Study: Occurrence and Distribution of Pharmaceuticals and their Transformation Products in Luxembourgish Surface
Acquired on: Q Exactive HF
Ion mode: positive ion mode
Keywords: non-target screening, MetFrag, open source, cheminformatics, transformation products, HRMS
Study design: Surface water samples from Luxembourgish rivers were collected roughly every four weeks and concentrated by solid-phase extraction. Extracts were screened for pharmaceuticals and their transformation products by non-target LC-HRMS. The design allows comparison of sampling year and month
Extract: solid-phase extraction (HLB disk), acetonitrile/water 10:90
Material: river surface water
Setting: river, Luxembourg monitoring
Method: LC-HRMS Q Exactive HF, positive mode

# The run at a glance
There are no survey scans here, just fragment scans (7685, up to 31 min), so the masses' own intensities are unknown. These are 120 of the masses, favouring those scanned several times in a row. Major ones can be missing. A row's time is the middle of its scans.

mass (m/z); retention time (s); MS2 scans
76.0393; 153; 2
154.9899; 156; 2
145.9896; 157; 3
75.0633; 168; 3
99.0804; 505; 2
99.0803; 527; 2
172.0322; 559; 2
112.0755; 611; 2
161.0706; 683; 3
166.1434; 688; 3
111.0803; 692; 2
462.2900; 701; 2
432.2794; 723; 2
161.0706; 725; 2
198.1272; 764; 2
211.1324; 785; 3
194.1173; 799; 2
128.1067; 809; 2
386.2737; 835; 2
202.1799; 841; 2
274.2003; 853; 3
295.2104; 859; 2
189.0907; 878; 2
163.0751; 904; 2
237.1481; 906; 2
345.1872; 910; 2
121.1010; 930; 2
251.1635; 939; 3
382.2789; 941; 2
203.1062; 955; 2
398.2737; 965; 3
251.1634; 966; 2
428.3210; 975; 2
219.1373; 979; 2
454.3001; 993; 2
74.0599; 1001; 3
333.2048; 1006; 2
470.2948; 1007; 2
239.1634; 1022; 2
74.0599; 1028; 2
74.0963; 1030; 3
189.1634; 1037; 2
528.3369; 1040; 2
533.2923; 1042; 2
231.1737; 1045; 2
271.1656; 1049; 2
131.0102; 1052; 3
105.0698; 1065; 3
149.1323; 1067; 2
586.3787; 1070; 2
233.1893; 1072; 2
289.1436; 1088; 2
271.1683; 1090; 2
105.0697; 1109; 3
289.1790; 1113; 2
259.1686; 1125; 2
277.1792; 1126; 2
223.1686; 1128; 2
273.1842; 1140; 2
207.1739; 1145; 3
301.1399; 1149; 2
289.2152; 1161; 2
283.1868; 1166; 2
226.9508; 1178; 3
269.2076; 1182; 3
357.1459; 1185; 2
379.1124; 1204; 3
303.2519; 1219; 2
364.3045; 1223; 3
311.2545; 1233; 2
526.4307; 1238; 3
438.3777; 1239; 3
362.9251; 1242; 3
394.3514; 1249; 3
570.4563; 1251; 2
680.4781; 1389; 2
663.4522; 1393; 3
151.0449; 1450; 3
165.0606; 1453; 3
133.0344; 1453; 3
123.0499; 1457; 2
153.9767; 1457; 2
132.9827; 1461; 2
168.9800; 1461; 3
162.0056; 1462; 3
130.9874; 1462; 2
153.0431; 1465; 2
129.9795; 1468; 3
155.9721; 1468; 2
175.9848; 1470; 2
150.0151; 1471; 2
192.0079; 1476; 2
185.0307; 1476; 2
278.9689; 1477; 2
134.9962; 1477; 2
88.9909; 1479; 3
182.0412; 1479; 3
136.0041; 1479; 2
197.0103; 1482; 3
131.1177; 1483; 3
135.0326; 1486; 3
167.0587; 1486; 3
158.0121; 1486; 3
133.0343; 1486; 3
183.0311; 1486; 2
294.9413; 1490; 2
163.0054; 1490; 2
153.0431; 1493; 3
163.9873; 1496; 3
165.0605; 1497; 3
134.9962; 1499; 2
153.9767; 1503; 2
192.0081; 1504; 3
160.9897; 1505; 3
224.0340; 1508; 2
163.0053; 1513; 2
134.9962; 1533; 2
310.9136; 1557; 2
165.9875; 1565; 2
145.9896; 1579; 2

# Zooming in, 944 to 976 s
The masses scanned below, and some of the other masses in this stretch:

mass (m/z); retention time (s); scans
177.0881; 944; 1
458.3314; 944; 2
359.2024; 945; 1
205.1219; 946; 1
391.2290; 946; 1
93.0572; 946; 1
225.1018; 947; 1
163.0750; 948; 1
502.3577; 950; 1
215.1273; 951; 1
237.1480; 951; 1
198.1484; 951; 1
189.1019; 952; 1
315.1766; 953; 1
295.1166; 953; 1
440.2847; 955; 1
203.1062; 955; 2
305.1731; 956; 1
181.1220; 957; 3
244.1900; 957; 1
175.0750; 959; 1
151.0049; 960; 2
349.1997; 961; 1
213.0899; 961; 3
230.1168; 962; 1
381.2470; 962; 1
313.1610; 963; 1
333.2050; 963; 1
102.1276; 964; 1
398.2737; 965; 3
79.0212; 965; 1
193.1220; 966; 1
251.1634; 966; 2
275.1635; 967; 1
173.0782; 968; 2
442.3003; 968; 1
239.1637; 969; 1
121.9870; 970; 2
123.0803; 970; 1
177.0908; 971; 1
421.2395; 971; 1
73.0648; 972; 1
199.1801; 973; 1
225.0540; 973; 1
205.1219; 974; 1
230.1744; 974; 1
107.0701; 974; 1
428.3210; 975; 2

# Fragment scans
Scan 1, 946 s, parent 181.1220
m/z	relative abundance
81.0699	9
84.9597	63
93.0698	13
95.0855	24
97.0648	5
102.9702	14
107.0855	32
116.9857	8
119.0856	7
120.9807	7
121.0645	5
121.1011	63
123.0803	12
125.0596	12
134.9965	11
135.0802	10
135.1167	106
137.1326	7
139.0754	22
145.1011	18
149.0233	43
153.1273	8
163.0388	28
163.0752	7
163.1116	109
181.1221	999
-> Likely formula C11H16O2 ([M+H]+, ion C11H17O2+). Confidence 0.75.
Ranked candidates for C11H16O2 [M+H]+:
  Dihydroactinidiolide, CC1(C)CCCC2(C)OC(=O)C=C12 (23%)
  none of these (77%)
Peak assignments:
  81.0699 C6H9+
  93.0698 C7H9+ loss of C4H8O2
  95.0855 C7H11+ loss of C4H6O2
  97.0648 C6H9O+ loss of C5H8O
  107.0855 C8H11+ loss of C3H6O2
  119.0856 C9H11+ loss of C2H6O2
  121.0645 C8H9O+ loss of C3H8O
  121.1011 C9H13+ loss of C2H4O2
  123.0803 C8H11O+ loss of C3H6O
  125.0596 C7H9O2+ loss of C4H8
  135.0802 C9H11O+ loss of C2H6O
  135.1167 C10H15+ loss of CH2O2
  137.1326 C10H17+ loss of CO2
  139.0754 C8H11O2+ loss of C3H6
  145.1011 C11H13+ loss of 2 H2O
  153.1273 C10H17O+ loss of CO
  163.1116 C11H15O+ loss of H2O
  181.1221 C11H17O2+ precursor

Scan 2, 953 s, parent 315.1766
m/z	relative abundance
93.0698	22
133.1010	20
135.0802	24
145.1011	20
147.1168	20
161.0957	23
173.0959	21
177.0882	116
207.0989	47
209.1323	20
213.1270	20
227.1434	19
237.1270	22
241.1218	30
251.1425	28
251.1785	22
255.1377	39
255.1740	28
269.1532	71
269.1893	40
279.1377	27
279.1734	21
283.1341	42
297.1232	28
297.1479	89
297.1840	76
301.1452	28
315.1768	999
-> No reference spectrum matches. Formula: undetermined. Fragments with one fitting formula: 147.1168 C11H15+, 145.1011 C11H13+, 133.1010 C10H13+, 93.0698 C7H9+.

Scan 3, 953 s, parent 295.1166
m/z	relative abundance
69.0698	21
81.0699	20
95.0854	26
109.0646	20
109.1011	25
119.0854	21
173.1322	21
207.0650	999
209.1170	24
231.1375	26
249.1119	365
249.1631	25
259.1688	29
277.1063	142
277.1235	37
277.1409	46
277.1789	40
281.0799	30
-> Likely formula C15H18O6 ([M+H]+, ion C15H19O6+). Confidence 0.96.
Ranked candidates for C15H18O6 [M+H]+:
  COc1c(C)c2c(c(O)c1CCC(C)C(=O)O)C(=O)OC2 (34%)
  COc1c(CCC(C)C(=O)O)c(O)c(C)c2c1C(=O)OC2 (11%)
  none of these (55%)
Peak assignments:
  207.0650 C11H11O4+ loss of C4H8O2
  249.1119 C14H17O4+ loss of CH2O2
  277.1063 C15H17O5+ loss of H2O

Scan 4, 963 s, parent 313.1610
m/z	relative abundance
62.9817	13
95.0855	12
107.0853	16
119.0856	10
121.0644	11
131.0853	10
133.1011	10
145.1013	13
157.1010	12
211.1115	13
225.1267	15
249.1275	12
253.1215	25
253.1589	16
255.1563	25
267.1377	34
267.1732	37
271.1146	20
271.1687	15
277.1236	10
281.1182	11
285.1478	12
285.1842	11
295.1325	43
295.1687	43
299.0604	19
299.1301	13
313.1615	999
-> Ion formula probably C14H26NaO6+. This spectrum alone may not be enough to confirm it.

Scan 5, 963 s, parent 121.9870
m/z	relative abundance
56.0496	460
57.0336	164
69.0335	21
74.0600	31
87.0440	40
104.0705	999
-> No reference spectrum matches. Formula: undetermined.

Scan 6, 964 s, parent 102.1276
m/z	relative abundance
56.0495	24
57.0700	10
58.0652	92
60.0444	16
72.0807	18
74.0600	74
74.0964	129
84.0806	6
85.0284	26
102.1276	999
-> [M+H]+ of C6H15N; best candidate, uncertain: Triethylamine, CCN(CC)CC. Confidence 0.56.
Ranked candidates for C6H15N [M+H]+:
  Triethylamine, CCN(CC)CC (56%)
  none of these (44%)
Peak assignments:
  57.0700 C4H9+ loss of C2H7N
  58.0652 C3H8N+ loss of C3H8
  72.0807 C4H10N+ loss of C2H6
  74.0964 C4H12N+ loss of C2H4
  102.1276 C6H16N+ precursor

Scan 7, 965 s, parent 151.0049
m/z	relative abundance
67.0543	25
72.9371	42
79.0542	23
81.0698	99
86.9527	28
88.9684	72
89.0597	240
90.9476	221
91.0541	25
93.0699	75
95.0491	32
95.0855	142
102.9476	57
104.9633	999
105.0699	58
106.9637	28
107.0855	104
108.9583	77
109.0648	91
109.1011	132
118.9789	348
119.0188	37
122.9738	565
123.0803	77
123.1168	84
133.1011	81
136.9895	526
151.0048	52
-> Reads as inorganic or metal-containing ion. Confidence 0.80.

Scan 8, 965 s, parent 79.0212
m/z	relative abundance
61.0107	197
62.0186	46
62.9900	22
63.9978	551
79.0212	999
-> C2H6OS, seen as [M+H]+; assigned to Dimethyl sulfoxide, C[S+](C)[O-]. Confidence 0.90.
Ranked candidates for C2H6OS [M+H]+:
  Dimethyl sulfoxide, C[S+](C)[O-] (90%)
  none of these (10%)
Peak assignments:
  61.0107 C2H5S+ loss of H2O
  62.9900 CH3OS+ loss of CH4
  79.0212 C2H7OS+ precursor

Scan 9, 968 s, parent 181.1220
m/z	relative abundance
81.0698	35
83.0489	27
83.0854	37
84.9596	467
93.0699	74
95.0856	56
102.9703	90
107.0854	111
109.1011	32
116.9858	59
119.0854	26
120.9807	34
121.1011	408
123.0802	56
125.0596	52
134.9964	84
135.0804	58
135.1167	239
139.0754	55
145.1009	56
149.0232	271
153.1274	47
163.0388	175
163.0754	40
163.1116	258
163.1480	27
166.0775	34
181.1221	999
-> Likely formula C11H16O2 ([M+H]+, ion C11H17O2+). Confidence 0.76.
Ranked candidates for C11H16O2 [M+H]+:
  Dihydroactinidiolide, CC1(C)CCCC2(C)OC(=O)C=C12 (23%)
  none of these (77%)
Peak assignments:
  81.0698 C6H9+
  83.0489 C5H7O+ loss of C6H10O
  83.0854 C6H11+ loss of C5H6O2
  93.0699 C7H9+ loss of C4H8O2
  95.0856 C7H11+ loss of C4H6O2
  107.0854 C8H11+ loss of C3H6O2
  109.1011 C8H13+ loss of C3H4O2
  119.0854 C9H11+ loss of C2H6O2
  121.1011 C9H13+ loss of C2H4O2
  123.0802 C8H11O+ loss of C3H6O
  125.0596 C7H9O2+ loss of C4H8
  135.0804 C9H11O+ loss of C2H6O
  135.1167 C10H15+ loss of CH2O2
  139.0754 C8H11O2+ loss of C3H6
  145.1009 C11H13+ loss of 2 H2O
  153.1274 C10H17O+ loss of CO
  163.1116 C11H15O+ loss of H2O
  181.1221 C11H17O2+ precursor

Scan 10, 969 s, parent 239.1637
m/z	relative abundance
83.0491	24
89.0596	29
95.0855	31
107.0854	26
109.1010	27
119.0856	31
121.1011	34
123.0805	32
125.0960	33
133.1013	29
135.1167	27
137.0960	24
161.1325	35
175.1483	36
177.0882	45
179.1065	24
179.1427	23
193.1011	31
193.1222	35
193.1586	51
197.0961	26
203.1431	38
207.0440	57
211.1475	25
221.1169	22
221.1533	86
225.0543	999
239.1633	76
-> The ion is C14H23O3+. Some main peaks are unassigned, so the spectrum may be mixed.

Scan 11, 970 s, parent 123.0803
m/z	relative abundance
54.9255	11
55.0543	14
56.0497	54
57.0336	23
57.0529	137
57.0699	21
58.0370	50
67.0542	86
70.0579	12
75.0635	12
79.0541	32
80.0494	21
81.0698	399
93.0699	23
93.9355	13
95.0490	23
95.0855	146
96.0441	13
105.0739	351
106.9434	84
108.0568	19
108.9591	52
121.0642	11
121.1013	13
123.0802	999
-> Likely formula C8H10O ([M+H]+, ion C8H11O+).

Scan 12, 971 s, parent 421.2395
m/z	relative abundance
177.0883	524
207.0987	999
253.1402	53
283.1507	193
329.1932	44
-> [M+H]+ of C16H32N6O7, probably COCOCN(COC)c1nc(N(COC)COC)nc(N(COC)COC)n1. Confidence 0.75.
Ranked candidates for C16H32N6O7 [M+H]+:
  COCOCN(COC)c1nc(N(COC)COC)nc(N(COC)COC)n1 (75%)
  none of these (25%)
Peak assignments:
  253.1402 C9H21N2O6+
  283.1507 C10H23N2O7+
  329.1932 C13H25N6O4+ loss of C3H8O3

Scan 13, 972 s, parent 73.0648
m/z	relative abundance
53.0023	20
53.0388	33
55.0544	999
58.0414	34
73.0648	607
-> Likely formula C4H8O ([M+H]+, ion C4H9O+). Confidence 0.95.
Ranked candidates for C4H8O [M+H]+:
  Butanone, CCC(C)=O (47%)
  2-methylpropanal, CC(C)C=O (11%)
  none of these (42%)
Peak assignments:
  55.0544 C4H7+ loss of H2O
  73.0648 C4H9O+ precursor

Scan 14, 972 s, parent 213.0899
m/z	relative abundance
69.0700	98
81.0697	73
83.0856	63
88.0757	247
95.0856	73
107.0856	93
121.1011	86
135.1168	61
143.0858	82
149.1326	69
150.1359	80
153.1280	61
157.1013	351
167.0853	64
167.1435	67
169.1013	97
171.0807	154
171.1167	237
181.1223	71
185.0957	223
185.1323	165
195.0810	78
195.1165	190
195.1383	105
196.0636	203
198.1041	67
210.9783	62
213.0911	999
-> Likely formula C14H12O2 ([M+H]+, ion C14H13O2+).

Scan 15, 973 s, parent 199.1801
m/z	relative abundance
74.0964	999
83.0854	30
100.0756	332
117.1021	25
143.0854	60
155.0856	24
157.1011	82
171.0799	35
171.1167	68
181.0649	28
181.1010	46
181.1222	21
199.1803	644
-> [M+H]+ of C11H22N2O; a weak lead is 3-cyclohexyl-1,1-diethylurea, CCN(CC)C(=O)NC1CCCCC1 or something close to it. Confidence 0.50.
Ranked candidates for C11H22N2O [M+H]+:
  3-cyclohexyl-1,1-diethylurea, CCN(CC)C(=O)NC1CCCCC1 (27%)
  none of these (73%)
Peak assignments:
  74.0964 C4H12N+
  100.0756 C5H10NO+ loss of C6H13N
  199.1803 C11H23N2O+ precursor

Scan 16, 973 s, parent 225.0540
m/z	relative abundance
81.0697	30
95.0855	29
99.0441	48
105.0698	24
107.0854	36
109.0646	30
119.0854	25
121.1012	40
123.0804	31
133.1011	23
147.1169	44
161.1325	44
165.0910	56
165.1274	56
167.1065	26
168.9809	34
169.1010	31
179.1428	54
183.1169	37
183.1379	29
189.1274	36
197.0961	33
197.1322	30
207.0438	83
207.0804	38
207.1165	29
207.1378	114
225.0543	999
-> The ion is C14H9O3+. May be an in-source fragment.

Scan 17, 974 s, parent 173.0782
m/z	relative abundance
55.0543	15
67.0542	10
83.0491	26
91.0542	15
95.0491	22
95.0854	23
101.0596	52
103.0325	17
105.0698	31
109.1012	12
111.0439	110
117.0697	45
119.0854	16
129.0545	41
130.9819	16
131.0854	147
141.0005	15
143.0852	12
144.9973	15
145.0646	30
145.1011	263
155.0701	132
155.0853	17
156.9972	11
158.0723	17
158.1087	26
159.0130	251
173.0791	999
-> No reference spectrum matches. Formula: undetermined.

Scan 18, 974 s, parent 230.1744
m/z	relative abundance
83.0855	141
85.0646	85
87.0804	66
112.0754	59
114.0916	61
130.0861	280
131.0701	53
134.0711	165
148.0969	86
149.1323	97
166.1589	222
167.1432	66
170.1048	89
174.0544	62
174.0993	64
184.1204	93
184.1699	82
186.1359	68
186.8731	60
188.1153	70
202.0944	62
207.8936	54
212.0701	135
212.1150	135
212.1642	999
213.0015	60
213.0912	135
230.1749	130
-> Likely formula C12H23NO3 ([M+H]+, ion C12H24NO3+). Confidence 0.90.
Peak assignments:
  83.0855 C6H11+
  85.0646 C5H9O+
  87.0804 C5H11O+
  112.0754 C6H10NO+
  114.0916 C6H12NO+
  130.0861 C6H12NO2+
  131.0701 C6H11O3+ loss of C6H13N
  148.0969 C6H14NO3+ loss of C6H10
  149.1323 C11H17+
  166.1589 C11H20N+ loss of CH2O2 + H2O
  167.1432 C11H19O+ loss of CH5NO2
  184.1699 C11H22NO+ loss of CH2O2
  212.1642 C12H22NO2+ loss of H2O
  230.1749 C12H24NO3+ precursor

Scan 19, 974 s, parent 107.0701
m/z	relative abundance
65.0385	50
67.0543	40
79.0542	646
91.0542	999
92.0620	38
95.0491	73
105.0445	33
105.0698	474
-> The ion is C4H11O3+. A better scan would help confirm this.

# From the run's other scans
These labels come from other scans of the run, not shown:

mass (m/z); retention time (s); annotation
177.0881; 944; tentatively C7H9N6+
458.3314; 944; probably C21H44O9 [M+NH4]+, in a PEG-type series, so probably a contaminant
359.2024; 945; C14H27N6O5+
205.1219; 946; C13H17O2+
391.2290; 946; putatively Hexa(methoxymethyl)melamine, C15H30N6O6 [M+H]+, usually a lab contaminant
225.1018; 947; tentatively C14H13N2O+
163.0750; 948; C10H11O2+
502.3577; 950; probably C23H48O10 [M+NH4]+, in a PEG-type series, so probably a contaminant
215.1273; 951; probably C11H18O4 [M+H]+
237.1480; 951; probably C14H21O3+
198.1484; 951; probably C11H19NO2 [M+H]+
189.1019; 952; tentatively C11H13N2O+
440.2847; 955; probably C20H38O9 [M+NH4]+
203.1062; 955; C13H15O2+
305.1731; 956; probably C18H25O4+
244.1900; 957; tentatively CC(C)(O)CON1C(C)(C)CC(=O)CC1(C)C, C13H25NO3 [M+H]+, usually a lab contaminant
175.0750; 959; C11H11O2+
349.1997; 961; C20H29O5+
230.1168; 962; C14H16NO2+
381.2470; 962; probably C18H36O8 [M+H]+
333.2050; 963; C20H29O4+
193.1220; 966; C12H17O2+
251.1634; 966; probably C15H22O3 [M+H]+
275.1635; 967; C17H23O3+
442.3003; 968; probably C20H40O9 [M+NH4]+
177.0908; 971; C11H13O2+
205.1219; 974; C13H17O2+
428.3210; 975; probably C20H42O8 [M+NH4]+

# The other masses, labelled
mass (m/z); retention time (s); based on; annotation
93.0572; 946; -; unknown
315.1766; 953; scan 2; unknown
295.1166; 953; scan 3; probably C15H18O6 [M+H]+
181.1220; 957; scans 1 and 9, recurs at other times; probably C11H16O2 [M+H]+ (perhaps background, or a peak's tail)
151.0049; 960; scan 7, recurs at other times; probably an inorganic or metal-containing ion (perhaps background, or a peak's tail)
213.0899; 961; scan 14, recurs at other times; probably C14H12O2 [M+H]+ (perhaps background, or a peak's tail)
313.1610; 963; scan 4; tentatively C14H26NaO6+
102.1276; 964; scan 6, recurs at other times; tentatively Triethylamine, C6H15N [M+H]+, usually a lab contaminant (perhaps background, or a peak's tail)
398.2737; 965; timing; probably [M+NH4]+ of the molecule that gives 381.2470 (C18H36O8)
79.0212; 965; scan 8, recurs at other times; Dimethyl sulfoxide, C2H6OS [M+H]+, usually a lab contaminant (perhaps background, or a peak's tail)
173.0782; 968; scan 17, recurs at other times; unknown (perhaps background, or a peak's tail)
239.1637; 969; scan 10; probably C14H23O3+ (the spectrum may be mixed)
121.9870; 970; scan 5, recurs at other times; unknown (perhaps background, or a peak's tail)
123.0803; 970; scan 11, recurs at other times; probably C8H10O [M+H]+ (perhaps background, or a peak's tail)
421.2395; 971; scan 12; likely COCOCN(COC)c1nc(N(COC)COC)nc(N(COC)COC)n1, C16H32N6O7 [M+H]+, usually a lab contaminant
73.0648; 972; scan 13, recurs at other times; probably C4H8O [M+H]+ (perhaps background, or a peak's tail)
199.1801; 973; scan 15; tentatively 3-cyclohexyl-1,1-diethylurea or an isomer, C11H22N2O [M+H]+
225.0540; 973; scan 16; probably C14H9O3+
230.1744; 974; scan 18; probably C12H23NO3 [M+H]+
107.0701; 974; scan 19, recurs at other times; probably C4H11O3+ (perhaps background, or a peak's tail)

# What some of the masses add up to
- At 962 s, 2 masses probably come from one molecule, C18H36O8: 381.2470 [M+H]+ and 398.2737 [M+NH4]+.